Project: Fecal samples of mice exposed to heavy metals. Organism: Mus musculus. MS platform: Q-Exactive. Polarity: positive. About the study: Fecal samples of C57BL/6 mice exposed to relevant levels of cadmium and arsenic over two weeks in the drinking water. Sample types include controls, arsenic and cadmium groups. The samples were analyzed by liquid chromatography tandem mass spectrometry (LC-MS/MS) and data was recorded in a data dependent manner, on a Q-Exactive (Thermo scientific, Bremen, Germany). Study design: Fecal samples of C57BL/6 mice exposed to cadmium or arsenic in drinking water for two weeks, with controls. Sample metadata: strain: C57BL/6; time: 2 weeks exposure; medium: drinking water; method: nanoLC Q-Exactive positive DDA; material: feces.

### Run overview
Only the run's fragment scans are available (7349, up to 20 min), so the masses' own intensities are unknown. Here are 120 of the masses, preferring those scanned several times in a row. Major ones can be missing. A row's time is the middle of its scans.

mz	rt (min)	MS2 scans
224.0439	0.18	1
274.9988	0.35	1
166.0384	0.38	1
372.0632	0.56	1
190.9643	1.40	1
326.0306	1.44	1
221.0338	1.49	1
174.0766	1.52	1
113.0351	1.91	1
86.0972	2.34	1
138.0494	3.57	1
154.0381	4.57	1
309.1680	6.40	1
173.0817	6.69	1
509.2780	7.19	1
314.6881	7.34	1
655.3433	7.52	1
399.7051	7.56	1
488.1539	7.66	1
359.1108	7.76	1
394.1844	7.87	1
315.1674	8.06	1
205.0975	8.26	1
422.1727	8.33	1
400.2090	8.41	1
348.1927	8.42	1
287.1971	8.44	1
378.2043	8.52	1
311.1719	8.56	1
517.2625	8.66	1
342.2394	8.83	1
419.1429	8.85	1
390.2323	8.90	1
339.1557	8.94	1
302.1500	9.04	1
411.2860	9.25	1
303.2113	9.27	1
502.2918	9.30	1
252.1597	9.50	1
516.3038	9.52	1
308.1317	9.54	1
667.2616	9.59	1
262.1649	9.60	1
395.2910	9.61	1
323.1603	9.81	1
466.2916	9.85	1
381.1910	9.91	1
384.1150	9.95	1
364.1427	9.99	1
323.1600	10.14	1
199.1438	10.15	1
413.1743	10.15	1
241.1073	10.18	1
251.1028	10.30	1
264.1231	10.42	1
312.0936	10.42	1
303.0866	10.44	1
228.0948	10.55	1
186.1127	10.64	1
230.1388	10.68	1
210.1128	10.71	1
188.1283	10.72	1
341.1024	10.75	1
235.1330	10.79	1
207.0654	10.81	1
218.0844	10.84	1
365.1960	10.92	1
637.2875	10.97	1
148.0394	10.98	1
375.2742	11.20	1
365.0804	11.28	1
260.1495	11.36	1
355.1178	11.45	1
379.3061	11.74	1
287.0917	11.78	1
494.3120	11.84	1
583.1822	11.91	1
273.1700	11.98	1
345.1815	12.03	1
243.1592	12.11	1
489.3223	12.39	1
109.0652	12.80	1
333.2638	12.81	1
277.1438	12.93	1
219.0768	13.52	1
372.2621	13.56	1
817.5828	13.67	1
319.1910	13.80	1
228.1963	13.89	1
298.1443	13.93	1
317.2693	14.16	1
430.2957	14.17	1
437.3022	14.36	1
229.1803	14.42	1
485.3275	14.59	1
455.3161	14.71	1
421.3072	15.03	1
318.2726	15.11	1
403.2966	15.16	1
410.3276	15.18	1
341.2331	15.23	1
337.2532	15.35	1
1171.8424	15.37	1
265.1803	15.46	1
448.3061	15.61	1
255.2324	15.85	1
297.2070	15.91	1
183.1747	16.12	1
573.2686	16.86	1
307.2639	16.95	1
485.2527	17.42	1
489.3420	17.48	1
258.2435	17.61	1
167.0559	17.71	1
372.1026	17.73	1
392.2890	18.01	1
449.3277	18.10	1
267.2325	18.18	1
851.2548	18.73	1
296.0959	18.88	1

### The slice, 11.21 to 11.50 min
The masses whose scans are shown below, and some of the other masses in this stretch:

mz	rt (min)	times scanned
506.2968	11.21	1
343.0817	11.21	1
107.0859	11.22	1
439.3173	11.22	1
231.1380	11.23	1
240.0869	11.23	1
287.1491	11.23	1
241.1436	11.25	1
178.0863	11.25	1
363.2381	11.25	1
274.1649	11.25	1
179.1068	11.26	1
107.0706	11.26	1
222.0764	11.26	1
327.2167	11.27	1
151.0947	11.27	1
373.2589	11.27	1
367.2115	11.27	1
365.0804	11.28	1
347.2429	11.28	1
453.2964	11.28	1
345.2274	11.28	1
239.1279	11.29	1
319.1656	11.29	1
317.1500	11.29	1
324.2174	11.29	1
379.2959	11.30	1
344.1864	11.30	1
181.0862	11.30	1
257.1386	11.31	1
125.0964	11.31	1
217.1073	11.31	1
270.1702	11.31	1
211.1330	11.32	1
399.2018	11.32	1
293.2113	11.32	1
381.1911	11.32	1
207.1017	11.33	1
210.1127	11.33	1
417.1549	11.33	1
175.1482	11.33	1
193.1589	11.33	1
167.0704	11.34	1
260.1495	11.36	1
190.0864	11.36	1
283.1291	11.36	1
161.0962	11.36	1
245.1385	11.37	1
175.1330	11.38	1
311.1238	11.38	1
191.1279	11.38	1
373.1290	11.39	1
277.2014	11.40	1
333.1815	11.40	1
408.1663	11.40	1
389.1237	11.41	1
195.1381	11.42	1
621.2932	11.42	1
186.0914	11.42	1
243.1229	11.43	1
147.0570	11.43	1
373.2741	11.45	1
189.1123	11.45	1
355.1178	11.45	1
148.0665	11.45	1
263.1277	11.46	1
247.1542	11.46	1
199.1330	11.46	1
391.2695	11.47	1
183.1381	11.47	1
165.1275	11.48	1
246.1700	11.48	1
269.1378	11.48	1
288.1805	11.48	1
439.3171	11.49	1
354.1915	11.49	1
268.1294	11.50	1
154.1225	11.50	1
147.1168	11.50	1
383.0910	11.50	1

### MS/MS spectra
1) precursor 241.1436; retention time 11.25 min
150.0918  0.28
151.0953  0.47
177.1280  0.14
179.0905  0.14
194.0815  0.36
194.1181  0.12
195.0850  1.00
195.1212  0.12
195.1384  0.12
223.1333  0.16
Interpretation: Composition C13H21O4+; not identified further. A better scan would help confirm this. Some main peaks are unassigned, so the spectrum may be mixed.

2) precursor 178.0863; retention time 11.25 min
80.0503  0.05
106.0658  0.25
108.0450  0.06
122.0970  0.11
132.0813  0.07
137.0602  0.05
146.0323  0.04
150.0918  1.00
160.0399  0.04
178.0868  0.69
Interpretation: Composition C10H12NO2+; not identified further. Estimated probability 1.00.
Peaks:
- m/z 80.0503 C5H6N+ loss of C5H6O2
- m/z 106.0658 C7H8N+ loss of C3H4O2
- m/z 108.0450 C6H6NO+ loss of C4H6O
- m/z 122.0970 C8H12N+ loss of C2O2
- m/z 132.0813 C9H10N+ loss of CH2O2
- m/z 137.0602 C8H9O2+ loss of C2H3N
- m/z 150.0918 C9H12NO+ loss of CO
- m/z 178.0868 C10H12NO2+ (precursor)

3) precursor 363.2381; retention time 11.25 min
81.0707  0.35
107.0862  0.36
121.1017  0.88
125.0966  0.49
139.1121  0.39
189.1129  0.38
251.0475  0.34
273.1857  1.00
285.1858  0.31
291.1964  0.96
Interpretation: Ion C18H35O7+, likely [M+H]+ of C18H34O7; structure open. Estimated probability 0.79.
Peaks:
- m/z 81.0707 C6H9+
- m/z 107.0862 C8H11+
- m/z 121.1017 C9H13+
- m/z 125.0966 C8H13O+
- m/z 139.1121 C9H15O+
- m/z 189.1129 C9H17O4+
- m/z 273.1857 C18H25O2+
- m/z 291.1964 C18H27O3+

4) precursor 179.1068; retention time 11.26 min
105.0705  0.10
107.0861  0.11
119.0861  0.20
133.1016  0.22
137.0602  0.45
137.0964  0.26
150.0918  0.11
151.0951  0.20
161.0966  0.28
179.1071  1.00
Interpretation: Ion C11H15O2+, likely [M+H]+ of C11H14O2; structure open. Estimated probability 0.80.
Peaks:
- m/z 105.0705 C8H9+ loss of C3H6O2
- m/z 107.0861 C8H11+ loss of C3H4O2
- m/z 119.0861 C9H11+ loss of C2H4O2
- m/z 133.1016 C10H13+ loss of CH2O2
- m/z 137.0602 C8H9O2+ loss of C3H6
- m/z 137.0964 C9H13O+ loss of C2H2O
- m/z 161.0966 C11H13O+ loss of H2O
- m/z 179.1071 C11H15O2+ (precursor)

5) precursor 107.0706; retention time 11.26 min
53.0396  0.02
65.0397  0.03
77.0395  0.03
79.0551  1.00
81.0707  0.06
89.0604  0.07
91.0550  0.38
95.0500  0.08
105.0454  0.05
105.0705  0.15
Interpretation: Composition C4H11O3+; not identified further. A better scan would help confirm this. Some main peaks are unassigned, so the spectrum may be mixed.

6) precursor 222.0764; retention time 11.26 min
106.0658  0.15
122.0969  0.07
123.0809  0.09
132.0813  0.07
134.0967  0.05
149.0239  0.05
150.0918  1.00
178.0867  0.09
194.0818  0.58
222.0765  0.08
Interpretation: Composition C11H12NO4+; not identified further. Estimated probability 1.00.
Peaks:
- m/z 106.0658 C7H8N+
- m/z 122.0969 C8H12N+ loss of C3O4
- m/z 123.0809 C8H11O+ loss of C3HNO3
- m/z 132.0813 C9H10N+ loss of C2H2O4
- m/z 134.0967 C9H12N+ loss of C2O4
- m/z 149.0239 C8H5O3+ loss of C3H7NO
- m/z 150.0918 C9H12NO+ loss of C2O3
- m/z 178.0867 C10H12NO2+ loss of CO2
- m/z 194.0818 C10H12NO3+ loss of CO
- m/z 222.0765 C11H12NO4+ (precursor)

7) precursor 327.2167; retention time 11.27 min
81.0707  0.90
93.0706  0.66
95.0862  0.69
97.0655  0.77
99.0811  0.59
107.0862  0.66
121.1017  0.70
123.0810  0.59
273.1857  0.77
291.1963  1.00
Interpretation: Ion C18H31O5+, likely [M+H]+ of C18H30O5; structure open. Estimated probability 0.79.
Peaks:
- m/z 81.0707 C6H9+
- m/z 93.0706 C7H9+
- m/z 95.0862 C7H11+
- m/z 97.0655 C6H9O+
- m/z 99.0811 C6H11O+
- m/z 107.0862 C8H11+
- m/z 121.1017 C9H13+
- m/z 123.0810 C8H11O+
- m/z 273.1857 C18H25O2+ loss of 3 H2O
- m/z 291.1963 C18H27O3+ loss of 2 H2O

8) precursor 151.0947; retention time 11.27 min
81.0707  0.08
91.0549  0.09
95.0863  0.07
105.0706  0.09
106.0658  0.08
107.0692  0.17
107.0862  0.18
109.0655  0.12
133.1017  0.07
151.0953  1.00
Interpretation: Ion formula probably C9H12NO+. The selected precursor is its M+1 isotope peak. Estimated probability 0.79.

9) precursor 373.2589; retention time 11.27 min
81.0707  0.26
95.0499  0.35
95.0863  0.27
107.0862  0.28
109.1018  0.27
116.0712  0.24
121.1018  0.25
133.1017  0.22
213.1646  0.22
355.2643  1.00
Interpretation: Ion C20H37O6+, likely [M+H]+ of C20H36O6; structure open. A better scan would help confirm this. Estimated probability 0.75.
Peaks:
- m/z 81.0707 C6H9+
- m/z 95.0499 C6H7O+
- m/z 95.0863 C7H11+
- m/z 107.0862 C8H11+
- m/z 109.1018 C8H13+
- m/z 121.1018 C9H13+
- m/z 133.1017 C10H13+

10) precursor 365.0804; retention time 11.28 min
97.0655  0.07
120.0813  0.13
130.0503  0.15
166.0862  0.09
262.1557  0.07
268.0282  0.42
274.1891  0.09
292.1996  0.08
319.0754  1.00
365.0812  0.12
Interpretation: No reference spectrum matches. Candidate ion formulas, none certain: C16H17N2O6S+ 0.86. If right, neutral C16H16N2O6S, [M+H]+. Under C16H17N2O6S+: fragment formulas: 319.0754 C15H15N2O4S+, 268.0282 C11H10NO5S+, 166.0862 C9H12NO2+, 130.0503 C5H8NO3+, 120.0813 C8H10N+, 97.0655 C6H9O+. Precursor loses CH2O2 to 319.0754.

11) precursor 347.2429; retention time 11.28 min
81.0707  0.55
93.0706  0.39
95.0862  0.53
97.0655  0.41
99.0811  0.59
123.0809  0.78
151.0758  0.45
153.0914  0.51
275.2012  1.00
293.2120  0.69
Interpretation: Ion C18H35O6+, likely [M+H]+ of C18H34O6; structure open. Estimated probability 0.90.
Peaks:
- m/z 81.0707 C6H9+
- m/z 93.0706 C7H9+
- m/z 95.0862 C7H11+
- m/z 97.0655 C6H9O+
- m/z 99.0811 C6H11O+
- m/z 123.0809 C8H11O+
- m/z 151.0758 C9H11O2+
- m/z 153.0914 C9H13O2+
- m/z 275.2012 C18H27O2+
- m/z 293.2120 C18H29O3+ loss of 3 H2O

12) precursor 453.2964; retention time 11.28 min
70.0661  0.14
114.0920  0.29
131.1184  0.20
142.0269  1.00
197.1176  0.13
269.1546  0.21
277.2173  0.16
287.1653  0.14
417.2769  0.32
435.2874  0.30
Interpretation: Composition C24H41N2O6+; not identified further. Estimated probability 0.94.
Peaks:
- m/z 70.0661 C4H8N+
- m/z 114.0920 C6H12NO+
- m/z 131.1184 C6H15N2O+
- m/z 142.0269 C6H6O4+•
- m/z 197.1176 C11H17O3+
- m/z 277.2173 C18H29O2+
- m/z 417.2769 C24H37N2O4+ loss of 2 H2O
- m/z 435.2874 C24H39N2O5+ loss of H2O

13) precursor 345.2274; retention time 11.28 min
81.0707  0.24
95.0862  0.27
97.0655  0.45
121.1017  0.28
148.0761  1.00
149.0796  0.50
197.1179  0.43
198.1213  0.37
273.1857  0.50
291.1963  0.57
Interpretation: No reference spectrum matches. No formula scored well. Precursor loses 3 H2O to 291.1963. By mass alone: 121.1017 C9H13+, 97.0655 C6H9O+, 95.0862 C7H11+, 81.0707 C6H9+.

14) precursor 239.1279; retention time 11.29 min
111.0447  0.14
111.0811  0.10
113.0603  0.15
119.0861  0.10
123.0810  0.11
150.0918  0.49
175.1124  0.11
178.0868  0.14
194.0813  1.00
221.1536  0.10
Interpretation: Composition C13H19O4+; not identified further. A better scan would help confirm this. Some main peaks are unassigned, so the spectrum may be mixed.

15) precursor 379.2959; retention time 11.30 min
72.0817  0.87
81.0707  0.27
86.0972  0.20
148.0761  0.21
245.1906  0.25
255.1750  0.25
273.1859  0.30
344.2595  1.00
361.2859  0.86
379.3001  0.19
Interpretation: Ion C22H39N2O3+, likely [M+H]+ of C22H38N2O3; structure open. Estimated probability 0.86.
Peaks:
- m/z 72.0817 C4H10N+
- m/z 81.0707 C6H9+
- m/z 86.0972 C5H12N+
- m/z 148.0761 C9H10NO+
- m/z 245.1906 C17H25O+
- m/z 344.2595 C22H34NO2+ loss of H2O + NH3
- m/z 361.2859 C22H37N2O2+ loss of H2O
- m/z 379.3001 C22H39N2O3+ (precursor)

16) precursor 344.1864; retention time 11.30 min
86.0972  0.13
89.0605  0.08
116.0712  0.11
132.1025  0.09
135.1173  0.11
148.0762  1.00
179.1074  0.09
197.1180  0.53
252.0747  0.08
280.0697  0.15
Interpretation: Composition C20H26NO4+; not identified further. Estimated probability 0.92.
Peaks:
- m/z 86.0972 C5H12N+
- m/z 116.0712 C5H10NO2+
- m/z 132.1025 C6H14NO2+
- m/z 135.1173 C10H15+
- m/z 148.0762 C9H10NO+
- m/z 179.1074 C11H15O2+
- m/z 197.1180 C11H17O3+

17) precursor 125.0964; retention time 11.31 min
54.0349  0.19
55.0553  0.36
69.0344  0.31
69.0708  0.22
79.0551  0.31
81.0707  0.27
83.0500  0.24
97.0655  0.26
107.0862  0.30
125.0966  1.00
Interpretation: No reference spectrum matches. No formula scored well. Precursor loses H2O to 107.0862, C2H4 to 97.0655, C2H6O to 79.0551, C4H8 to 69.0344. By mass alone: 107.0862 C8H11+, 97.0655 C6H9O+, 83.0500 C5H7O+, 81.0707 C6H9+, 79.0551 C6H7+, 69.0708 C5H9+, 69.0344 C4H5O+, 55.0553 C4H7+, 54.0349 C3H4N+.

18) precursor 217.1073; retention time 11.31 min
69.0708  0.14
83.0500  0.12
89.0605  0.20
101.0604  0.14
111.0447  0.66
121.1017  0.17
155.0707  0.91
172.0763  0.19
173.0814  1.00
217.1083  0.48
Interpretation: Ion C10H17O5+, likely [M+H]+ of C10H16O5; structure open. Estimated probability 0.71.
Peaks:
- m/z 69.0708 C5H9+
- m/z 83.0500 C5H7O+
- m/z 89.0605 C4H9O2+
- m/z 101.0604 C5H9O2+
- m/z 111.0447 C6H7O2+
- m/z 121.1017 C9H13+ loss of CH4O5
- m/z 155.0707 C8H11O3+ loss of C2H6O2
- m/z 173.0814 C8H13O4+ loss of C2H4O
- m/z 217.1083 C10H17O5+ (precursor)

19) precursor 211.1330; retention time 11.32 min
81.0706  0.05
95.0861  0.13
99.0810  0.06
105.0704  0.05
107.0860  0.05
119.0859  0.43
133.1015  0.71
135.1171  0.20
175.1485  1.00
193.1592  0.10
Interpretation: Ion C12H19O3+, likely [M+H]+ of C12H18O3; structure open. Estimated probability 0.74.
Peaks:
- m/z 81.0706 C6H9+
- m/z 95.0861 C7H11+
- m/z 99.0810 C6H11O+
- m/z 105.0704 C8H9+
- m/z 107.0860 C8H11+
- m/z 119.0859 C9H11+ loss of C3H8O3
- m/z 133.1015 C10H13+ loss of C2H6O3
- m/z 135.1171 C10H15+ loss of C2H4O3

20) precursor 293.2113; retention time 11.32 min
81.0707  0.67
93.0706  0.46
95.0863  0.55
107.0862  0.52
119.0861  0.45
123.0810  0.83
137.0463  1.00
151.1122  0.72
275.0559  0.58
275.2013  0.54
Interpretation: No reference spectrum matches. No formula scored well. Precursor loses H2O to 275.2013. By mass alone: 119.0861 C9H11+, 107.0862 C8H11+, 95.0863 C7H11+, 93.0706 C7H9+, 81.0707 C6H9+.

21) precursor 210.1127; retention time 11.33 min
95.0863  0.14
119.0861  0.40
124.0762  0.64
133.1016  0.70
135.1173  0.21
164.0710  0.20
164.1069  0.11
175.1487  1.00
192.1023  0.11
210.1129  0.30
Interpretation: Composition C11H16NO3+; not identified further. Estimated probability 0.98.
Peaks:
- m/z 95.0863 C7H11+
- m/z 119.0861 C9H11+ loss of C2H5NO3
- m/z 124.0762 C7H10NO+ loss of C4H6O2
- m/z 133.1016 C10H13+ loss of CH3NO3
- m/z 135.1173 C10H15+ loss of CHNO3
- m/z 164.0710 C9H10NO2+ loss of C2H6O
- m/z 164.1069 C10H14NO+ loss of CH2O2
- m/z 192.1023 C11H14NO2+ loss of H2O
- m/z 210.1129 C11H16NO3+ (precursor)

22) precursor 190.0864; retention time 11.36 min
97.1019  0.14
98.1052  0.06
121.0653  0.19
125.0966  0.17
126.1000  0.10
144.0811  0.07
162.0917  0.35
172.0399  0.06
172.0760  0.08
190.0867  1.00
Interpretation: Ion C11H12NO2+, likely [M+H]+ of C11H11NO2; structure open. A better scan would help confirm this. Estimated probability 0.71.
Peaks:
- m/z 121.0653 C8H9O+ loss of C3H3NO
- m/z 144.0811 C10H10N+ loss of CH2O2
- m/z 162.0917 C10H12NO+ loss of CO
- m/z 172.0760 C11H10NO+ loss of H2O
- m/z 190.0867 C11H12NO2+ (precursor)

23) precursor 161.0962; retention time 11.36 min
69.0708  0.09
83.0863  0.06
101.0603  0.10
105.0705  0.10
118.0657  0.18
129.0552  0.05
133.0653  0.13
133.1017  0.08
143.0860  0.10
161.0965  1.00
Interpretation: Ion formula probably C11H13O+. Estimated probability 0.81.
Peaks:
- m/z 69.0708 C5H9+ loss of C6H4O
- m/z 105.0705 C8H9+ loss of C3H4O
- m/z 133.0653 C9H9O+ loss of C2H4
- m/z 133.1017 C10H13+ loss of CO
- m/z 143.0860 C11H11+ loss of H2O
- m/z 161.0965 C11H13O+ (precursor)

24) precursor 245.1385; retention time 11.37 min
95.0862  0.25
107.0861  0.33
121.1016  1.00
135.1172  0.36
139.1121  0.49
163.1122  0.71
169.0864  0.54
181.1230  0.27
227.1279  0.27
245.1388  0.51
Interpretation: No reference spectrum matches. No formula scored well. Precursor loses H2O to 227.1279, CH2O2 + H2O to 181.1230. By mass alone: 135.1172 C10H15+, 121.1016 C9H13+, 107.0861 C8H11+, 95.0862 C7H11+.

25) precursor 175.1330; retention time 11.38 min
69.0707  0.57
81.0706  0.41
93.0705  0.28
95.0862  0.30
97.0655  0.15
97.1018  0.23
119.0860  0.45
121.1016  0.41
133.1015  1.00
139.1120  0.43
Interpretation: Ion C9H19O3+, likely [M+H]+ of C9H18O3; structure open. Estimated probability 0.96.
Peaks:
- m/z 69.0707 C5H9+
- m/z 81.0706 C6H9+
- m/z 93.0705 C7H9+
- m/z 95.0862 C7H11+
- m/z 97.0655 C6H9O+
- m/z 97.1018 C7H13+ loss of C2H6O3
- m/z 121.1016 C9H13+ loss of 3 H2O
- m/z 139.1120 C9H15O+ loss of 2 H2O
Chance of each structure for C9H18O3 [M+H]+:
- 9-Hydroxynonanoic acid, O=C(O)CCCCCCCCO (0.11)
- Nonanoic acid, 3-hydroxy-, (S)-, CCCCCCC(O)CC(=O)O (0.04)
- none of these (0.85)

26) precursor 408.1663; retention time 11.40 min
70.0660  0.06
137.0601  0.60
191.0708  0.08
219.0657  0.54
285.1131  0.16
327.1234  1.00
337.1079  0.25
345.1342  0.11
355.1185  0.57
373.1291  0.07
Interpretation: Ion C20H26NO8+, likely [M+NH4]+ of C20H22O8; structure open. Estimated probability 0.96.
Peaks:
- m/z 137.0601 C8H9O2+
- m/z 191.0708 C11H11O3+
- m/z 219.0657 C12H11O4+
- m/z 285.1131 C17H17O4+
- m/z 327.1234 C19H19O5+
- m/z 337.1079 C20H17O5+
- m/z 345.1342 C19H21O6+ loss of CH5NO2
- m/z 355.1185 C20H19O6+ loss of 2 H2O + NH3
- m/z 373.1291 C20H21O7+ loss of H2O + NH3

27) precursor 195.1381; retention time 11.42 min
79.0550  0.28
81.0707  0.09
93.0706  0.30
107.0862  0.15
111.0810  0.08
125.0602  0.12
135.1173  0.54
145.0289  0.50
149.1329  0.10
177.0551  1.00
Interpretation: Composition C12H19O2+; not identified further. Some main peaks are unassigned, so the spectrum may be mixed.

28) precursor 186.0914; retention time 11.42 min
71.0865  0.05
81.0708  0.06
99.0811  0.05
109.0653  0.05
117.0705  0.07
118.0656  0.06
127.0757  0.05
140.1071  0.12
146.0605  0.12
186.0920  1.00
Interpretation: Ion formula probably C12H12NO+.

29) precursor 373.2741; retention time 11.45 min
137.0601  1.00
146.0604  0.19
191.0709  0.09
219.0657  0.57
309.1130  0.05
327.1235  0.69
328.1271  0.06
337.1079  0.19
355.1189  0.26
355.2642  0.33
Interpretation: Tentatively cholic acid, CC(CCC(=O)O)C1CCC2C3C(O)CC4CC(O)CCC4(C)C3CC(O)C12C or a related isomer (C24H40O5, [M+H-2H2O]+). Some main peaks are unassigned, so the spectrum may be mixed.

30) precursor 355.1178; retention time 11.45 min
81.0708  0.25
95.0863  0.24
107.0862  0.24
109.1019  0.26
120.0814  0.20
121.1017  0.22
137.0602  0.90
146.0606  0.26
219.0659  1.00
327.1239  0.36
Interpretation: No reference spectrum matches. No formula scored well. Precursor loses CO to 327.1239. By mass alone: 121.1017 C9H13+, 120.0814 C8H10N+, 109.1019 C8H13+, 107.0862 C8H11+, 95.0863 C7H11+, 81.0708 C6H9+. Often a marker: 120.0814 (phenylalanine immonium); isomers are possible.

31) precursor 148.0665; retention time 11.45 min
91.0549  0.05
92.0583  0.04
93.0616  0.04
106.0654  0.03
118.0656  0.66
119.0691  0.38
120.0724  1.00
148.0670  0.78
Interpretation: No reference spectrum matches. No formula scored well. Precursor loses CO to 120.0724.

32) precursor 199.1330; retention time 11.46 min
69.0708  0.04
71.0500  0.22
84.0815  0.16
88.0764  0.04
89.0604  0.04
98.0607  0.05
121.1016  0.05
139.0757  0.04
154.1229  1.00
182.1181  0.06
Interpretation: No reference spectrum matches. No formula scored well. By mass alone: 71.0500 C4H7O+.

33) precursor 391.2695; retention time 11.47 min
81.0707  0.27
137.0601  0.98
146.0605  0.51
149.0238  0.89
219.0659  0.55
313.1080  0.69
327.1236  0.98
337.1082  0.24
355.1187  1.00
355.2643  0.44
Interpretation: Ion formula probably C20H39O7+. This ion alone may not settle the call. Some main peaks are unassigned, so the spectrum may be mixed.

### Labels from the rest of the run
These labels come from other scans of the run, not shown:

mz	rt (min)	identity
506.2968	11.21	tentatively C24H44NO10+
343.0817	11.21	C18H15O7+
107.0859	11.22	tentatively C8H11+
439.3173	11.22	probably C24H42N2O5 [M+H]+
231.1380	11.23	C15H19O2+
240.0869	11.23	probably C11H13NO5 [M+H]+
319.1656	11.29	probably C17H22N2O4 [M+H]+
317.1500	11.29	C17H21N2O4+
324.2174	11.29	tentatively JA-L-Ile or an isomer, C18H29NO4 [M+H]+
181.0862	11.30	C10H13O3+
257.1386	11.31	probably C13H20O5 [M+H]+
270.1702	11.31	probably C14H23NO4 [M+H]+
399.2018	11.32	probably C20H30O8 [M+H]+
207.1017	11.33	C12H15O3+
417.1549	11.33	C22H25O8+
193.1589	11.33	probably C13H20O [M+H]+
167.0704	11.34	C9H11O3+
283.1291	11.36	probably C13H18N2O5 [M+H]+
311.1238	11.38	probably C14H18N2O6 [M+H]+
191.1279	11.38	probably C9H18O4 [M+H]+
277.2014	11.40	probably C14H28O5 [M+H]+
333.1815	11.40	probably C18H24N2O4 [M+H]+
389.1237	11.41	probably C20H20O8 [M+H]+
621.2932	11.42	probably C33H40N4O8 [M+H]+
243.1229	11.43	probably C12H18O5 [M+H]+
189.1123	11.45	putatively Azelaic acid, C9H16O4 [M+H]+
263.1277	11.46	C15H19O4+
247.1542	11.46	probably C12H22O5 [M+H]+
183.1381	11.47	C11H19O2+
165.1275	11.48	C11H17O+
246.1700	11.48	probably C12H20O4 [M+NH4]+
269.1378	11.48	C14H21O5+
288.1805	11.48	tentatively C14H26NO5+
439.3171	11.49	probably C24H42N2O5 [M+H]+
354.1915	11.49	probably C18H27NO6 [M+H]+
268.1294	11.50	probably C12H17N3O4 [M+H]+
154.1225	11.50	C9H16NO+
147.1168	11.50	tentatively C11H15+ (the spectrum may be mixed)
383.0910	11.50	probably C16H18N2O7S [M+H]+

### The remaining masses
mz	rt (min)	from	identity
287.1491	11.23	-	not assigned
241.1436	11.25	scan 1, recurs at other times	probably C13H21O4+ (the spectrum may be mixed) (perhaps background, or a peak's tail)
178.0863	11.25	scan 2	C10H12NO2+
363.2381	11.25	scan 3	probably C18H34O7 [M+H]+
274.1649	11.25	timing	probably [M+NH4]+ of the molecule that gives 257.1386 (C13H20O5)
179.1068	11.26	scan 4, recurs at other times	probably C11H14O2 [M+H]+ (perhaps background, or a peak's tail)
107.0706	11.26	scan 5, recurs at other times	probably C4H11O3+ (the spectrum may be mixed) (perhaps background, or a peak's tail)
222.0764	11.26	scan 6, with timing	probably [M+H-H2O]+ of the molecule that gives 240.0869 (C11H13NO5)
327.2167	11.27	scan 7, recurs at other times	probably C18H30O5 [M+H]+ (perhaps background, or a peak's tail)
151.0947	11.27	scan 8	perhaps an isotope peak of C9H12NO+
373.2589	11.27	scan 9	probably C20H36O6 [M+H]+
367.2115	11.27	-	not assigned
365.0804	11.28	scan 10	not assigned
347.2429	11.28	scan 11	probably C18H34O6 [M+H]+
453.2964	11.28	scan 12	C24H41N2O6+
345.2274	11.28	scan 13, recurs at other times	not assigned (perhaps background, or a peak's tail)
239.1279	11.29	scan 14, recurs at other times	probably C13H19O4+ (the spectrum may be mixed) (perhaps background, or a peak's tail)
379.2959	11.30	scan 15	probably C22H38N2O3 [M+H]+
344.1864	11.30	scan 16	C20H26NO4+
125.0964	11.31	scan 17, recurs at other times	not assigned (perhaps background, or a peak's tail)
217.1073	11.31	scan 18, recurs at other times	probably C10H16O5 [M+H]+ (perhaps background, or a peak's tail)
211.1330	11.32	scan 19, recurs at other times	probably C12H18O3 [M+H]+ (perhaps background, or a peak's tail)
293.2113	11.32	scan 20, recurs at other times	not assigned (perhaps background, or a peak's tail)
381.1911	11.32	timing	probably [M+H-H2O]+ of the molecule that gives 399.2018 (C20H30O8)
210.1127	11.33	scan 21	C11H16NO3+
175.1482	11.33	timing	probably [M+H-H2O]+ of the molecule that gives 193.1589 (C13H20O)
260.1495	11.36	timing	probably [M+NH4]+ of the molecule that gives 243.1229 (C12H18O5)
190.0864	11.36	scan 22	probably C11H11NO2 [M+H]+
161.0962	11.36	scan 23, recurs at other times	tentatively C11H13O+ (perhaps background, or a peak's tail)
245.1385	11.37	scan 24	not assigned
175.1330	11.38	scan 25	probably C9H18O3 [M+H]+
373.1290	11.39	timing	probably [M+H-H2O]+ of the molecule that gives 408.1663 (C20H22O8)
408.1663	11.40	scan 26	probably C20H22O8 [M+NH4]+
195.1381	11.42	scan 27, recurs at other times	probably C12H19O2+ (the spectrum may be mixed) (perhaps background, or a peak's tail)
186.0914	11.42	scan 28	tentatively C12H12NO+
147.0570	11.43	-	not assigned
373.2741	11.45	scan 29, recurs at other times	tentatively cholic acid or an isomer, C24H40O5 [M+H-2H2O]+ (the spectrum may be mixed) (perhaps background, or a peak's tail)
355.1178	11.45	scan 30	not assigned
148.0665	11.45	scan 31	not assigned
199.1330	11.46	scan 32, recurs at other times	not assigned (perhaps background, or a peak's tail)
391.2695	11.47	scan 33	tentatively C20H39O7+ (the spectrum may be mixed)

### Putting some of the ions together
- At 11.23 min, 2 masses probably come from one molecule, C11H13NO5: 240.0869 [M+H]+ and 222.0764 [M+H-H2O]+.
- At 11.31 min, 2 masses probably come from one molecule, C13H20O5: 257.1386 [M+H]+ and 274.1649 [M+NH4]+.
- At 11.32 min, 2 masses probably come from one molecule, C20H30O8: 399.2018 [M+H]+ and 381.1911 [M+H-H2O]+.
- At 11.33 min, 2 masses probably come from one molecule, C13H20O: 193.1589 [M+H]+ and 175.1482 [M+H-H2O]+.
- At 11.40 min, 2 masses probably come from one molecule, C20H22O8: 408.1663 [M+NH4]+ and 373.1290 [M+H-H2O]+.
- At 11.43 min, 2 masses probably come from one molecule, C12H18O5: 243.1229 [M+H]+ and 260.1495 [M+NH4]+.